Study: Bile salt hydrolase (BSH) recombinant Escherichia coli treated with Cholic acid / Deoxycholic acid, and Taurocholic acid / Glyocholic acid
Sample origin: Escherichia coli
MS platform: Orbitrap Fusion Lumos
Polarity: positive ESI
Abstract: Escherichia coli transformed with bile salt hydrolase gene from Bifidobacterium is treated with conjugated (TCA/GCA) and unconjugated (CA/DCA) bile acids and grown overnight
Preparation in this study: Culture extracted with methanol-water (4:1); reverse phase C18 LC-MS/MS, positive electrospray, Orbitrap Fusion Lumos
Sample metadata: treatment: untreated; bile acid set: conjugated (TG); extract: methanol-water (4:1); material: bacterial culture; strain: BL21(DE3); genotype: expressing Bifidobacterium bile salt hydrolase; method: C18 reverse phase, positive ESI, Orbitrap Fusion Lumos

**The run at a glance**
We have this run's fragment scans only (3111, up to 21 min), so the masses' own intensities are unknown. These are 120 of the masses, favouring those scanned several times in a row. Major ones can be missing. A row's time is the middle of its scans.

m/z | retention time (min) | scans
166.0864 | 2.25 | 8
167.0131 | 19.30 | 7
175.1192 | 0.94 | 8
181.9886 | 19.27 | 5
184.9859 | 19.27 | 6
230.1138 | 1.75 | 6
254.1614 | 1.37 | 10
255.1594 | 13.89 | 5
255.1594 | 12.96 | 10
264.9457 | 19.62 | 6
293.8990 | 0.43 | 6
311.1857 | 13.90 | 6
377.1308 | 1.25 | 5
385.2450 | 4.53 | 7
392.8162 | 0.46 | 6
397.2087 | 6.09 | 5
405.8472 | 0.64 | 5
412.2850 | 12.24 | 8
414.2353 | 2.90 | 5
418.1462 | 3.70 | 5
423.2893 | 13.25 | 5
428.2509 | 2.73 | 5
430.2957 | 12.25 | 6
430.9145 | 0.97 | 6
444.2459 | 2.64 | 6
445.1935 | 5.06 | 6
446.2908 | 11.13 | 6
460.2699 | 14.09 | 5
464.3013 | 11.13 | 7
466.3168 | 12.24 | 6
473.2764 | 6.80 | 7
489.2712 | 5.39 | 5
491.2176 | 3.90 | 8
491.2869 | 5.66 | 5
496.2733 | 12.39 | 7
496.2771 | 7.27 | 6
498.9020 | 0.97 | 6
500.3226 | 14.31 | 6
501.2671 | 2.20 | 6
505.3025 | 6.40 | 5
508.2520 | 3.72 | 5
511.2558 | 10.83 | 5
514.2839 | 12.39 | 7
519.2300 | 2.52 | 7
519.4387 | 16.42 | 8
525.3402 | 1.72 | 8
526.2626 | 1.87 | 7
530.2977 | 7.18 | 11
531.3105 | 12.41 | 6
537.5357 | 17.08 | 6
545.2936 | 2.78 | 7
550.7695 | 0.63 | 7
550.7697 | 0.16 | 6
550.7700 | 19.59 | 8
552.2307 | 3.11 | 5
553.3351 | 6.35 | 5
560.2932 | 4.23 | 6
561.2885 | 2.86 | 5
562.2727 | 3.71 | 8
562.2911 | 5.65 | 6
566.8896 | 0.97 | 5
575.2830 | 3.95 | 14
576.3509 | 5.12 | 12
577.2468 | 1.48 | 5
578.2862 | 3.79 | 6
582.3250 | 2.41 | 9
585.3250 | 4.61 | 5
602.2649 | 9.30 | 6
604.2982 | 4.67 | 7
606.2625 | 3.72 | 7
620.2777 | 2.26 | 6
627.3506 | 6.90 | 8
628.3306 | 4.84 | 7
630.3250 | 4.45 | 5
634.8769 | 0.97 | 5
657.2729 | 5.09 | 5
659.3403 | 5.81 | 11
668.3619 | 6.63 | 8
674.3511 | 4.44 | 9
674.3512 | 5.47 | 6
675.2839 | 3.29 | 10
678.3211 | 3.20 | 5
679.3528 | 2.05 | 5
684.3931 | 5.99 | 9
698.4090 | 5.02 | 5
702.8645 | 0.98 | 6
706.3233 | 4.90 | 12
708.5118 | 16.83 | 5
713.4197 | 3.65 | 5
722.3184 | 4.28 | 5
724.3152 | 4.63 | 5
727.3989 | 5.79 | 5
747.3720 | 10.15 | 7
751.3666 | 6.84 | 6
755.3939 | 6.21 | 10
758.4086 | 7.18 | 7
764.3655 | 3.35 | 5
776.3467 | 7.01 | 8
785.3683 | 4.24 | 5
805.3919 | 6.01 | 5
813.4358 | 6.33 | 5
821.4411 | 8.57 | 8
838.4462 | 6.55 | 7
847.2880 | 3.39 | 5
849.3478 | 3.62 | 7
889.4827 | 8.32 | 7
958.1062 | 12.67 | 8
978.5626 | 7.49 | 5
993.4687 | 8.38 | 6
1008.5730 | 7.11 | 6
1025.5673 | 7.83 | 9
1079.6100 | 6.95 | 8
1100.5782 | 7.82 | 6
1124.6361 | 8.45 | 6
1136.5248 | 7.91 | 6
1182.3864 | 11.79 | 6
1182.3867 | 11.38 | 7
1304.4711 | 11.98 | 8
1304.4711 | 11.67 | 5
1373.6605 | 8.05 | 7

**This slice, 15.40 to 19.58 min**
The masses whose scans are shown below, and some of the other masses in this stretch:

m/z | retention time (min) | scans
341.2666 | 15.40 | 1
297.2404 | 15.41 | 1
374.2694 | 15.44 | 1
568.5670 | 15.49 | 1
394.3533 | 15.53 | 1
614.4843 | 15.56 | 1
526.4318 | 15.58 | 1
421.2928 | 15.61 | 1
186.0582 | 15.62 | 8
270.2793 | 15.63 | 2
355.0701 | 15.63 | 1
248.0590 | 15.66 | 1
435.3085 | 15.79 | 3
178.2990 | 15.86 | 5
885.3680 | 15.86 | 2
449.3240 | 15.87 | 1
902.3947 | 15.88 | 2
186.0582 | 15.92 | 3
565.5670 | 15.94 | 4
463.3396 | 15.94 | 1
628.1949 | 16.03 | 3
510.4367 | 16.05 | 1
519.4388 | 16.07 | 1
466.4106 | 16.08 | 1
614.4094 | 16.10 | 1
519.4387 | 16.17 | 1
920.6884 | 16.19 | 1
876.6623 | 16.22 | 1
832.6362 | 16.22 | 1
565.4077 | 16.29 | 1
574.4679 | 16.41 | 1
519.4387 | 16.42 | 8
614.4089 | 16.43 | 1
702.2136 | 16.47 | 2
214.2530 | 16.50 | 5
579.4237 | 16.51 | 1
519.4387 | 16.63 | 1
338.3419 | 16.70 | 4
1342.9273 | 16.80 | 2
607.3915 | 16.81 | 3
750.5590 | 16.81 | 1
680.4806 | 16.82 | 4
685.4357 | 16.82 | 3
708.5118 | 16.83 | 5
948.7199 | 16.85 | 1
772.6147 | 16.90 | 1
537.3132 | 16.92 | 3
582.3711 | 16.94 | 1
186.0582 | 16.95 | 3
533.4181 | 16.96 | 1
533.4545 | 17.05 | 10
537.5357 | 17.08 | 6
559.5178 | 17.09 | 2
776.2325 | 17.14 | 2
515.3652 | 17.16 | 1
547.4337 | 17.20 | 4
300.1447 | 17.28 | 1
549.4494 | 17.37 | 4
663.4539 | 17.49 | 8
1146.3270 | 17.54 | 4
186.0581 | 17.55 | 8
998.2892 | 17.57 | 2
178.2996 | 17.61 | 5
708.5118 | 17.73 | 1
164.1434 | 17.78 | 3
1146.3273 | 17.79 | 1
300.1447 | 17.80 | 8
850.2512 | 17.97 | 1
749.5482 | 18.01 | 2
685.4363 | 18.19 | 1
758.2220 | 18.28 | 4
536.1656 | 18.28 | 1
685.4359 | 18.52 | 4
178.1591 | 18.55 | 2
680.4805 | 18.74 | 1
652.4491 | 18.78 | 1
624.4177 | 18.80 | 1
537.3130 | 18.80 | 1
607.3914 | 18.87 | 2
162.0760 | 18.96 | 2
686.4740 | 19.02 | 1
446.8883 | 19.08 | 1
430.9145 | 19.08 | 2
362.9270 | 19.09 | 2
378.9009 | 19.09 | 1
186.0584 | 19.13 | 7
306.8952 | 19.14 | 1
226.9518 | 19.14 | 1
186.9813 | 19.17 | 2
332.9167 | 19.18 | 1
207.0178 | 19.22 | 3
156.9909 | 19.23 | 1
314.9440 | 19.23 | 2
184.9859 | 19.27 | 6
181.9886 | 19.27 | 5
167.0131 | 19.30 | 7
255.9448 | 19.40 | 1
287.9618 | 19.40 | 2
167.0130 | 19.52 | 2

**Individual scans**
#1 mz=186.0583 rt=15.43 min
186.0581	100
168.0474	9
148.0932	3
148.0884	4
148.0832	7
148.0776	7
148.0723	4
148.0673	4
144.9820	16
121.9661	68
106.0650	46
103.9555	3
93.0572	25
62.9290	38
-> Likely metal adduct ion.

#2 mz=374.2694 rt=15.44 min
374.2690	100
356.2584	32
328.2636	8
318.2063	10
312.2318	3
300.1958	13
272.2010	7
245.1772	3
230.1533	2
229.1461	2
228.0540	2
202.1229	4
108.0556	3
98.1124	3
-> C23H36NO3+; most likely C23H35NO3 as [M+H]+. No structure assigned.
Peaks:
- 202.1229 C13H16NO+ loss of C10H20O2
- 230.1533 C15H20NO+ loss of C8H16O2
- 272.2010 C18H26NO+ loss of C5H10O2
- 300.1958 C19H26NO2+ loss of C4H10O
- 312.2318 C21H30NO+ loss of C2H6O2
- 318.2063 C19H28NO3+ loss of C4H8
- 328.2636 C22H34NO+ loss of CH2O2
- 356.2584 C23H34NO2+ loss of H2O
- 374.2690 precursor

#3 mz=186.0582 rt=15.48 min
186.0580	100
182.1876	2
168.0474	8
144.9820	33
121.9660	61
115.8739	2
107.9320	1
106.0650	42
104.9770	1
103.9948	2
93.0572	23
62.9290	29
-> Likely metal adduct ion.

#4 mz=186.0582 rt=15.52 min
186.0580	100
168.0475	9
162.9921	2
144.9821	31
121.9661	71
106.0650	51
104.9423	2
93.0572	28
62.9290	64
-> Likely metal adduct ion.

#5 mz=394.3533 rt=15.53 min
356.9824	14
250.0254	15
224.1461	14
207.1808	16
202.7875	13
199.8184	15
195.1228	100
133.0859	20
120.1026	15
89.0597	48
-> C21H48NO5+; most likely C21H44O5 as [M+NH4]+. No structure assigned.
Peaks:
- 195.1228 C8H19O5+ loss of C13H29N
Possible structures for C21H44O5 [M+NH4]+ (probability):
- 13% 2-[2-[2-(2-tridecoxyethoxy)ethoxy]ethoxy]ethanol, CCCCCCCCCCCCCOCCOCCOCCOCCO
- 6% 2-[2-[2-(2-tridecan-7-yloxyethoxy)ethoxy]ethoxy]ethanol, CCCCCCC(CCCCCC)OCCOCCOCCOCCO
- 4% CCCCCCCCCCCC(C)OCCOCCOCCOCCO (in silico)
- 77% something else

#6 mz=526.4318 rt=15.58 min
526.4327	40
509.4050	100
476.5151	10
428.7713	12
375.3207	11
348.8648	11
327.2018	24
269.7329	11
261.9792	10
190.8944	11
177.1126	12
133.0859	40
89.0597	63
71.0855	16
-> C27H60NO8+; most likely C27H56O8 as [M+NH4]+. No structure assigned.
Peaks:
- 71.0855 C5H11+
- 327.2018 C14H31O8+ loss of C13H29N
- 509.4050 C27H57O8+ loss of NH3
- 526.4327 precursor
Possible structures for C27H56O8 [M+NH4]+ (probability):
- 32% CCCCCCCCCCCCCOCCOCCOCCOCCOCCOCCOCCO
- 8% CC(C)CCCCCCCCCCOCCOCCOCCOCCOCCOCCOCCO
- 60% something else

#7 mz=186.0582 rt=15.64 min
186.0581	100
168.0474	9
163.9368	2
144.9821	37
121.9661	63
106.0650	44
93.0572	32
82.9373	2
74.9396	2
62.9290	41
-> Likely metal adduct ion.

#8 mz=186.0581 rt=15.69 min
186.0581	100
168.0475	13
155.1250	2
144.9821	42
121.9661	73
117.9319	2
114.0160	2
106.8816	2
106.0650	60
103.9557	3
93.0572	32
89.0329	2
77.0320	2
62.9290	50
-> Likely metal adduct ion.

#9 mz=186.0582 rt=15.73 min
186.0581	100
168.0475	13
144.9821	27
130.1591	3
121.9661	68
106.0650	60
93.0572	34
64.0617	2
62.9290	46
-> Likely metal adduct ion.

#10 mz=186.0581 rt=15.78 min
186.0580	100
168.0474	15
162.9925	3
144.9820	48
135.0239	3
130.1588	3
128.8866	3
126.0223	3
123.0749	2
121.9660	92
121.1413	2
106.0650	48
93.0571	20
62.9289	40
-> Likely metal adduct ion.

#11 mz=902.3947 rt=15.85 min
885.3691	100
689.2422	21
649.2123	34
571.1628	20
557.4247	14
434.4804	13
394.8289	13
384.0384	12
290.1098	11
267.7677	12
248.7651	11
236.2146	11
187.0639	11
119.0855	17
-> Tentative composition C53H62NO8P2+. Another ion of the same compound would help confirm this.
Peaks:
- 119.0855 C9H11+
- 187.0639 C5H17O3P2+
- 384.0384 C15H16NO7P2+
- 689.2422 C38H43O8P2+
- 885.3691 C53H59O8P2+ loss of NH3

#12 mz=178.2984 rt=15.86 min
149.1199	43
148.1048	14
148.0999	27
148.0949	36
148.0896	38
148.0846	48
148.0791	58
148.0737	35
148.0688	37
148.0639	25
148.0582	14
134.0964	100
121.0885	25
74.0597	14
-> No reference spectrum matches. No confident formula.

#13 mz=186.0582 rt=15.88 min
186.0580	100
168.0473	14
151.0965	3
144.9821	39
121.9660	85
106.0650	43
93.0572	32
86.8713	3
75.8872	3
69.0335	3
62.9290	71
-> Likely metal adduct ion.

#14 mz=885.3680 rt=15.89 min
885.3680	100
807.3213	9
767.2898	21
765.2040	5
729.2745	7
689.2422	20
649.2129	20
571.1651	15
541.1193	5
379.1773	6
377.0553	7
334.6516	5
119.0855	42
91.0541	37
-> [M+H]+ of C53H58O8P2; best candidate, uncertain: CC(C)(c1ccccc1)c1ccc(OP2(=O)OCC3(CO2)COP(=O)(Oc2ccc(C(C)(C)c4ccccc4)cc2C(C)(C)c2ccccc2)OC3)c(C(C)(C)c2ccccc2)c1.
Peaks:
- 91.0541 C7H7+
- 119.0855 C9H11+
- 377.0553 C14H19O8P2+
- 541.1193 C34H22O5P+
- 689.2422 C38H43O8P2+ loss of C15H16
- 729.2745 C41H47O8P2+ loss of C12H12
- 807.3213 C47H53O8P2+ loss of C6H6
- 885.3680 precursor
Possible structures for C53H58O8P2 [M+H]+ (probability):
- 67% CC(C)(c1ccccc1)c1ccc(OP2(=O)OCC3(CO2)COP(=O)(Oc2ccc(C(C)(C)c4ccccc4)cc2C(C)(C)c2ccccc2)OC3)c(C(C)(C)c2ccccc2)c1
- 33% something else

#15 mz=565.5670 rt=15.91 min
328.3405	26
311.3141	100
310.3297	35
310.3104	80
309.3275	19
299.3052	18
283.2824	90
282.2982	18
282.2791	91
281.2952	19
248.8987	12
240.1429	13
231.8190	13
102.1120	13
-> Ion formula C36H73N2O2+; adduct and structure open. Much of the strong signal is not assigned to this ion.

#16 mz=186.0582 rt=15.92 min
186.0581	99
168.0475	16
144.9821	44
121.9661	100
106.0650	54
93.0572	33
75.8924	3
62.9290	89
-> Likely metal adduct ion.

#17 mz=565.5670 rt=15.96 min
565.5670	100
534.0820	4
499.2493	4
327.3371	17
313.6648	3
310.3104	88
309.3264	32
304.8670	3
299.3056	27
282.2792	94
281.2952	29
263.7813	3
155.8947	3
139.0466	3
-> Likely N-[2-(hexadecanoylamino)ethyl]octadecanamide, CCCCCCCCCCCCCCCCCC(=O)NCCNC(=O)CCCCCCCCCCCCCCC or a close isomer (C36H72N2O2, [M+H]+).
Peaks:
- 281.2952 C18H37N2+
- 282.2792 C18H36NO+
- 299.3056 C18H39N2O+
- 309.3264 C20H41N2+
- 310.3104 C20H40NO+
- 327.3371 C20H43N2O+
- 565.5670 precursor

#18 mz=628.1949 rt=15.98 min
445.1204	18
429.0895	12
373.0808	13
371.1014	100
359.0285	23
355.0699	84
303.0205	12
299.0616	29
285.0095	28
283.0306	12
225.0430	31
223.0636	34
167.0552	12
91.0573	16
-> Likely siloxane background ion.

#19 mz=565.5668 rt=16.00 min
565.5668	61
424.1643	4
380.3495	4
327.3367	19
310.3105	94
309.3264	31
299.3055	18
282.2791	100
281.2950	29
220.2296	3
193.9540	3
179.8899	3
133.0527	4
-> Likely N-[2-(hexadecanoylamino)ethyl]octadecanamide, CCCCCCCCCCCCCCCCCC(=O)NCCNC(=O)CCCCCCCCCCCCCCC or a close isomer (C36H72N2O2, [M+H]+).
Peaks:
- 281.2950 C18H37N2+
- 282.2791 C18H36NO+
- 299.3055 C18H39N2O+
- 309.3264 C20H41N2+
- 310.3105 C20H40NO+
- 327.3367 C20H43N2O+
- 565.5668 precursor

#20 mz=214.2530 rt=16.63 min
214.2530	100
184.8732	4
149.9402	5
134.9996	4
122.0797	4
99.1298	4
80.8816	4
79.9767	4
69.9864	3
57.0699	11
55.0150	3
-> Tentative composition C14H32N+.

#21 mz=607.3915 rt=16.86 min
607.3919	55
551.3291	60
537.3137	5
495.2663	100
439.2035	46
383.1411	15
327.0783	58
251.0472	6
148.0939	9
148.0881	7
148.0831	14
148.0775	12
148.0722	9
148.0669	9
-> C38H56O4P+; most likely C38H55O4P as [M+H]+. No structure assigned.
Peaks:
- 251.0472 C12H12O4P+
- 327.0783 C18H16O4P+
- 383.1411 C22H24O4P+
- 439.2035 C26H32O4P+ loss of C12H24
- 495.2663 C30H40O4P+ loss of C8H16
- 537.3137 C33H46O4P+ loss of C5H10
- 551.3291 C34H48O4P+ loss of C4H8
- 607.3919 precursor
Possible structures for C38H55O4P [M+H]+ (probability):
- 15% CC(C)(C)c1ccc(OP(=O)(Oc2ccc(C(C)(C)C)cc2C(C)(C)C)Oc2ccc(C(C)(C)C)cc2C(C)(C)C)cc1 (in silico)
- 14% (2-tert-butylphenyl) bis(2,4-ditert-butylphenyl) phosphate, CC(C)(C)c1ccc(OP(=O)(Oc2ccccc2C(C)(C)C)Oc2ccc(C(C)(C)C)cc2C(C)(C)C)c(C(C)(C)C)c1
- 71% something else

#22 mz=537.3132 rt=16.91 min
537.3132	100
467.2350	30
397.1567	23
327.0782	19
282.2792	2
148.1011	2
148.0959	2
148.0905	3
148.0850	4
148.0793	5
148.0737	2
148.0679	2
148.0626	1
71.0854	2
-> C33H46O4P+; most likely C33H45O4P as [M+H]+. No structure assigned.
Peaks:
- 71.0854 C5H11+
- 327.0782 C18H16O4P+
- 397.1567 C23H26O4P+ loss of C10H20
- 467.2350 C28H36O4P+ loss of C5H10
- 537.3132 precursor
Possible structures for C33H45O4P [M+H]+ (probability):
- 18% tris[4-(2-methylbutan-2-yl)phenyl] phosphate, CCC(C)(C)c1ccc(OP(=O)(Oc2ccc(C(C)(C)CC)cc2)Oc2ccc(C(C)(C)CC)cc2)cc1
- 8% tris[2-(2-methylbutan-2-yl)phenyl] phosphate, CCC(C)(C)c1ccccc1OP(=O)(Oc1ccccc1C(C)(C)CC)Oc1ccccc1C(C)(C)CC
- 7% tris(4-pentylphenyl) phosphate, CCCCCc1ccc(OP(=O)(Oc2ccc(CCCCC)cc2)Oc2ccc(CCCCC)cc2)cc1
- 67% something else

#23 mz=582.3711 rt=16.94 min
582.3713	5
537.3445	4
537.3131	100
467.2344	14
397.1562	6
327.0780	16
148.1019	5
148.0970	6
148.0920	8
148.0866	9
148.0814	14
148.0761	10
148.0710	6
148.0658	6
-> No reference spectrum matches. No confident formula. Neutral losses: C2H7N to 537.3131.

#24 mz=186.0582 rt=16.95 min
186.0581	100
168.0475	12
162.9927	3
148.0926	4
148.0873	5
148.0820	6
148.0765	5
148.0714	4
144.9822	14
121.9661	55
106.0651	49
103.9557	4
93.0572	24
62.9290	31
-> Likely metal adduct ion.

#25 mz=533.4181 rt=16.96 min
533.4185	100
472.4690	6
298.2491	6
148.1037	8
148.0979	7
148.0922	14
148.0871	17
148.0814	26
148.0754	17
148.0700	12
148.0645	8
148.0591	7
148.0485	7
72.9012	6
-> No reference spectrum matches. No confident formula.

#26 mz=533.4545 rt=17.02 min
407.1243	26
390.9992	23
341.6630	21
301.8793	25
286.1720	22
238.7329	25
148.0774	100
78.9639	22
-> Tentative composition C32H62NaO4+. Another ion of the same compound would help confirm this. Much of the strong signal is not assigned to this ion.

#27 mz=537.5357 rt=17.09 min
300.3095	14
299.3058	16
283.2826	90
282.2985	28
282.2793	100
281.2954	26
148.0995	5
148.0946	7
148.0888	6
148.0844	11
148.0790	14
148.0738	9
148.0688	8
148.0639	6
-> C34H69N2O2+; most likely C34H68N2O2 as [M+H]+. No structure assigned. Much of the strong signal is not assigned to this ion.

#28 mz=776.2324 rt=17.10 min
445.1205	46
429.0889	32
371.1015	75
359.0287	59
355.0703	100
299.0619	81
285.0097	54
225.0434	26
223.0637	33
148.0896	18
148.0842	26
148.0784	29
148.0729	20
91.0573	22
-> Likely siloxane background ion.

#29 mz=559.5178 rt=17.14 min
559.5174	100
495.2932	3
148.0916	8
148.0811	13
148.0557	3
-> Comes out with scan 27, and together they fit one molecule, C34H68N2O2, as [M+H]+ there and [M+Na]+ here. That would make the ion C34H68N2NaO2+.

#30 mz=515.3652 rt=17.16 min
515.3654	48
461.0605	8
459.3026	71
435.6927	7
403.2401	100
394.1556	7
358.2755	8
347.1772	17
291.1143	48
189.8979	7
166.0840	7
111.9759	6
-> C32H52O3P+; most likely C32H51O3P as [M+H]+. No structure assigned.
Peaks:
- 291.1143 C16H20O3P+
- 347.1772 C20H28O3P+ loss of C12H24
- 403.2401 C24H36O3P+ loss of C8H16
- 459.3026 C28H44O3P+ loss of C4H8
- 515.3654 precursor
Possible structures for C32H51O3P [M+H]+ (probability):
- 21% Irgafos 38, CCOP(Oc1c(C)cc(C(C)(C)C)cc1C(C)(C)C)Oc1c(C)cc(C(C)(C)C)cc1C(C)(C)C
- 7% CCCCOP(Oc1ccc(C(C)(C)C)cc1C(C)(C)C)Oc1ccc(C(C)(C)C)cc1C(C)(C)C (in silico)
- 7% tert-butyl bis(2,4-ditert-butylphenyl) phosphite, CC(C)(C)OP(Oc1ccc(C(C)(C)C)cc1C(C)(C)C)Oc1ccc(C(C)(C)C)cc1C(C)(C)C
- 65% something else

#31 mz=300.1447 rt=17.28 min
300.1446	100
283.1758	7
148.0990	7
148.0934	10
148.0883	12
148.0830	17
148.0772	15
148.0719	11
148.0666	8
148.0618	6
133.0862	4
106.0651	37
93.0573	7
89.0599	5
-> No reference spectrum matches. No confident formula. Fragments with one fitting formula: 133.0862 C6H13O3+, 106.0651 C7H8N+, 89.0599 C4H9O2+.

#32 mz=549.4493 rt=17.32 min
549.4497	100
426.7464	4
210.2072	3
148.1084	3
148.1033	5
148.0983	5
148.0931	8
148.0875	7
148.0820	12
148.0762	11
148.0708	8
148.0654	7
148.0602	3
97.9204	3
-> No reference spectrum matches. No confident formula. Fragments with one fitting formula: 148.1084 C5H14N3O2+.

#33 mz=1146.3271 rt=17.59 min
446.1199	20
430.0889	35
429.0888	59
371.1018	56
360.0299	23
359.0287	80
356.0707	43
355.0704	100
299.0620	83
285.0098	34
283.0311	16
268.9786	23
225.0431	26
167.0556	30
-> Likely siloxane background ion.

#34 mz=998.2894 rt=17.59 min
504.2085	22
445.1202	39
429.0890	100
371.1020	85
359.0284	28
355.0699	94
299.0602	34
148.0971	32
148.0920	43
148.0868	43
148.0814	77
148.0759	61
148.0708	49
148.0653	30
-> Likely siloxane background ion. This scan alone may not settle the call.

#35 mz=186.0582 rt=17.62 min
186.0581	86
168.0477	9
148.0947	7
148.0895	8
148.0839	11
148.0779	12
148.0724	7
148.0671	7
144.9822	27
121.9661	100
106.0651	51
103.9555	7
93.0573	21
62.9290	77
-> Likely metal adduct ion.

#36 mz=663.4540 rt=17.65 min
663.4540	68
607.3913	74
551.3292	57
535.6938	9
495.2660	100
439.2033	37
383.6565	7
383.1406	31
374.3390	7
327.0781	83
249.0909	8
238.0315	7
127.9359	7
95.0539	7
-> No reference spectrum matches. Formula candidates: C42H64O4P+ 0.46. Neutral losses: C4H8 to 607.3913.

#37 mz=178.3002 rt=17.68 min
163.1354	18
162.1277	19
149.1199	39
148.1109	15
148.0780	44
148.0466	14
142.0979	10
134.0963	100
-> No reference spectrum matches. No confident formula.

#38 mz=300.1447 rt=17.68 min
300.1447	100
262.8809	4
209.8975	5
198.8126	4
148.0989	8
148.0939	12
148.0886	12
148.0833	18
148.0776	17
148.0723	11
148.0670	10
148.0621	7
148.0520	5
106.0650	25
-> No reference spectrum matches. No confident formula. Fragments with one fitting formula: 106.0650 C7H8N+.

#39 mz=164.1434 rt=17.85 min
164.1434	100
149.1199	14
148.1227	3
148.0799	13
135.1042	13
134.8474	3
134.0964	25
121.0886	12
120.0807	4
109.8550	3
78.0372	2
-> Ion formula C11H18N+; adduct and structure open.

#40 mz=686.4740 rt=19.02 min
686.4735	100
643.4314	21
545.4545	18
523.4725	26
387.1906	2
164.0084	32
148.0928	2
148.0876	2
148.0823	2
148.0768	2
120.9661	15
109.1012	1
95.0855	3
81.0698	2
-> C35H70NNaO8P+; most likely C35H70NO8P as [M+Na]+. No structure assigned.
Peaks:
- 81.0698 C6H9+
- 95.0855 C7H11+
- 109.1012 C8H13+
- 164.0084 C2H8NNaO4P+
- 387.1906 C17H33NaO6P+
- 523.4725 C33H63O4+ loss of C2H7NNaO4P
- 545.4545 C33H62NaO4+ loss of C2H8NO4P
- 643.4314 C33H65NaO8P+ loss of C2H5N
- 686.4735 precursor

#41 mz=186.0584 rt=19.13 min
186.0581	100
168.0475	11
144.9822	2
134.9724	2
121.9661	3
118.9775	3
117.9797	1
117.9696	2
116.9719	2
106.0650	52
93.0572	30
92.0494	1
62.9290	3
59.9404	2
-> C8H12NO2S+; most likely C8H11NO2S as [M+H]+. No structure assigned. Class: Pyridines and derivatives.
Peaks:
- 93.0572 C6H7N+•
- 106.0650 C7H8N+ loss of CH4O2S
- 168.0475 C8H10NOS+ loss of H2O
- 186.0581 precursor
Possible structures for C8H11NO2S [M+H]+ (probability):
- 10% 3-(2-methylsulfonylethyl)pyridine, CS(=O)(=O)CCc1cccnc1
- 90% something else

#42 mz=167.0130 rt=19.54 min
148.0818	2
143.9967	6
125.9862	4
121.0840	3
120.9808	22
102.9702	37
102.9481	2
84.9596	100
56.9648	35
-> Likely calcium adduct ion: CaC5H7N2O2+.

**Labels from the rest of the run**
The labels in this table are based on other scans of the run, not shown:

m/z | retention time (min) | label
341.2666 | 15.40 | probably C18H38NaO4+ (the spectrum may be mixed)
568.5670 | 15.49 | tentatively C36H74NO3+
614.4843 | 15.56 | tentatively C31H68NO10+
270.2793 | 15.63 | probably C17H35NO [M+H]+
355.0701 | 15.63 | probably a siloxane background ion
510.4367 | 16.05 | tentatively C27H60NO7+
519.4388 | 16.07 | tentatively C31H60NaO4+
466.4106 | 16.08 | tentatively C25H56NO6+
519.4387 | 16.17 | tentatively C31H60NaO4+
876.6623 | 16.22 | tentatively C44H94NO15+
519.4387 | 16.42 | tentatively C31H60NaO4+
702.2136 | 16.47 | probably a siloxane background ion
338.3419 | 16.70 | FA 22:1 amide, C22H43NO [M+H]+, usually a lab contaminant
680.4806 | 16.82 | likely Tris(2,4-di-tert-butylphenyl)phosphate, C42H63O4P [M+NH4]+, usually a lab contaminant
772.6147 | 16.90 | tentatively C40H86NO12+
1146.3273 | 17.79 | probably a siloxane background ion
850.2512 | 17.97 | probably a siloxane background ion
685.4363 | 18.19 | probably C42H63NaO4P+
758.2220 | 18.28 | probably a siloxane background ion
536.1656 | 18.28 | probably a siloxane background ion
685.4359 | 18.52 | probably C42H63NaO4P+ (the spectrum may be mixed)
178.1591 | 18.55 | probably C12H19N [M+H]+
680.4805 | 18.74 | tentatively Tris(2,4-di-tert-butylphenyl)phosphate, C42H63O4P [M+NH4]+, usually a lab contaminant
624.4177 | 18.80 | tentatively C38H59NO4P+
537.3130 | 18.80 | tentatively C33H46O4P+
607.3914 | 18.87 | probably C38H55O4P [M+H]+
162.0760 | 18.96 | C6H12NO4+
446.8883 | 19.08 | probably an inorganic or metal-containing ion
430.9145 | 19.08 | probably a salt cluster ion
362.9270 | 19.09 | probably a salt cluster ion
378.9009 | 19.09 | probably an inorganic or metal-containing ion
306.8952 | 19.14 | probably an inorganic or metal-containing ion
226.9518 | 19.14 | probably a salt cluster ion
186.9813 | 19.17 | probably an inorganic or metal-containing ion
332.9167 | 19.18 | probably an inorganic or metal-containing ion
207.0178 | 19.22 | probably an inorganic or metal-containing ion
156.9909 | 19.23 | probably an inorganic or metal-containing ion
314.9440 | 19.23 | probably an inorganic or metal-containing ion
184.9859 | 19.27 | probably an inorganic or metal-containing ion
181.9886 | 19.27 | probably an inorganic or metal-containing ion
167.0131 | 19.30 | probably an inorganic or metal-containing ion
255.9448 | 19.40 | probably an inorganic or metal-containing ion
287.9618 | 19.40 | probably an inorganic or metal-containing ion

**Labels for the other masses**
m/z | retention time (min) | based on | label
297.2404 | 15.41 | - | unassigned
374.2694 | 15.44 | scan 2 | probably C23H35NO3 [M+H]+
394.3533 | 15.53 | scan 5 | probably C21H44O5 [M+NH4]+
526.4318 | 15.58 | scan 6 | probably C27H56O8 [M+NH4]+
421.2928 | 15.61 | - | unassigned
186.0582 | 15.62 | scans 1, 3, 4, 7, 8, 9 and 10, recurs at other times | probably a metal adduct ion (perhaps background, or a peak's tail)
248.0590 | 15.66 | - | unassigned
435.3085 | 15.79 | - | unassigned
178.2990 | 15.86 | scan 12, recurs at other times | unassigned (perhaps background, or a peak's tail)
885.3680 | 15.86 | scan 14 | tentatively CC(C)(c1ccccc1)c1ccc(OP2(=O)OCC3(CO2)COP(=O)(Oc2ccc(C(C)(C)c4ccccc4)cc2C(C)(C)c2ccccc2)OC3)c(C(C)(C)c2ccccc2)c1, C53H58O8P2 [M+H]+, usually a lab contaminant
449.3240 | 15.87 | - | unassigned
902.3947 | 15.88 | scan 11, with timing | probably [M+NH4]+ of the molecule that gives 885.3680 (C53H58O8P2), usually a lab contaminant
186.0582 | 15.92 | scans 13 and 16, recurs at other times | probably a metal adduct ion (perhaps background, or a peak's tail)
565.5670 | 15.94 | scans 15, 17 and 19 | likely N-[2-(hexadecanoylamino)ethyl]octadecanamide or an isomer, C36H72N2O2 [M+H]+, usually a lab contaminant
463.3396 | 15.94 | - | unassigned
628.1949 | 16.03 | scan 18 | probably a siloxane background ion
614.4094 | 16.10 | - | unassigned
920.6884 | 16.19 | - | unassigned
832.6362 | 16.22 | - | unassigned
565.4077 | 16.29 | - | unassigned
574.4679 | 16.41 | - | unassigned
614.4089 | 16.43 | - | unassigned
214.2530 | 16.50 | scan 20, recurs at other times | tentatively C14H32N+ (perhaps background, or a peak's tail)
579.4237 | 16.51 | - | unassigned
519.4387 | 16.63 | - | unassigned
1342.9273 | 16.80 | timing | probably [2M+NH4]+ of the molecule that gives 680.4806 (likely Tris(2,4-di-tert-butylphenyl)phosphate), usually a lab contaminant
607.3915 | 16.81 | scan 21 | probably C38H55O4P [M+H]+
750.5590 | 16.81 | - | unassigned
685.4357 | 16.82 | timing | probably [M+Na]+ of the molecule that gives 680.4806 (likely Tris(2,4-di-tert-butylphenyl)phosphate), usually a lab contaminant
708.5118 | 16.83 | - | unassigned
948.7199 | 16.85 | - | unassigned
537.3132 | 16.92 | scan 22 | probably C33H45O4P [M+H]+
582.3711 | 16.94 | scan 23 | unassigned
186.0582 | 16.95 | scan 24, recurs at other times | probably a metal adduct ion (perhaps background, or a peak's tail)
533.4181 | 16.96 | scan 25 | unassigned
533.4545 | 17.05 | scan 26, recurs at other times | tentatively C32H62NaO4+ (the spectrum may be mixed) (perhaps background, or a peak's tail)
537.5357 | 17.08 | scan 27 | probably C34H68N2O2 [M+H]+ (the spectrum may be mixed)
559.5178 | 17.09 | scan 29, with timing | probably [M+Na]+ of the molecule that gives 537.5357 (C34H68N2O2)
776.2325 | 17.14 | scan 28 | probably a siloxane background ion
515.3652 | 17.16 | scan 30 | probably C32H51O3P [M+H]+
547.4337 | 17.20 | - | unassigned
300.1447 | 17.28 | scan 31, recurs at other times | unassigned (perhaps background, or a peak's tail)
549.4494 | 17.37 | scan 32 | unassigned
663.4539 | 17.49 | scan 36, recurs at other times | unassigned (perhaps background, or a peak's tail)
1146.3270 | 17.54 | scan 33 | probably a siloxane background ion
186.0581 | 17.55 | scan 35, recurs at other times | probably a metal adduct ion (perhaps background, or a peak's tail)
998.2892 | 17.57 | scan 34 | probably a siloxane background ion
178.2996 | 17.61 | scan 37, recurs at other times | unassigned (perhaps background, or a peak's tail)
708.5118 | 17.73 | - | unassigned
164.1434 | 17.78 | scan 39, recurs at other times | probably C11H18N+ (perhaps background, or a peak's tail)
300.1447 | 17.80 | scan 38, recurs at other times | unassigned (perhaps background, or a peak's tail)
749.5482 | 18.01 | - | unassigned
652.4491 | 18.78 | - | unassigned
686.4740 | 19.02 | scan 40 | probably C35H70NO8P [M+Na]+
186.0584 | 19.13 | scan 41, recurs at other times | probably C8H11NO2S [M+H]+ (perhaps background, or a peak's tail)
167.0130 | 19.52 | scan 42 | probably a calcium adduct ion

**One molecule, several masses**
- At 15.86 min, 2 masses probably come from one molecule, tentatively CC(C)(c1ccccc1)c1ccc(OP2(=O)OCC3(CO2)COP(=O)(Oc2ccc(C(C)(C)c4ccccc4)cc2C(C)(C)c2ccccc2)OC3)c(C(C)(C)c2ccccc2)c1 (C53H58O8P2), usually a lab contaminant: 885.3680 [M+H]+ and 902.3947 [M+NH4]+.
- At 16.82 min, 3 masses probably come from one molecule, likely Tris(2,4-di-tert-butylphenyl)phosphate (C42H63O4P), usually a lab contaminant: 680.4806 [M+NH4]+, 685.4357 [M+Na]+ and 1342.9273 [2M+NH4]+.
- At 17.08 min, 2 masses probably come from one molecule, C34H68N2O2: 537.5357 [M+H]+ and 559.5178 [M+Na]+.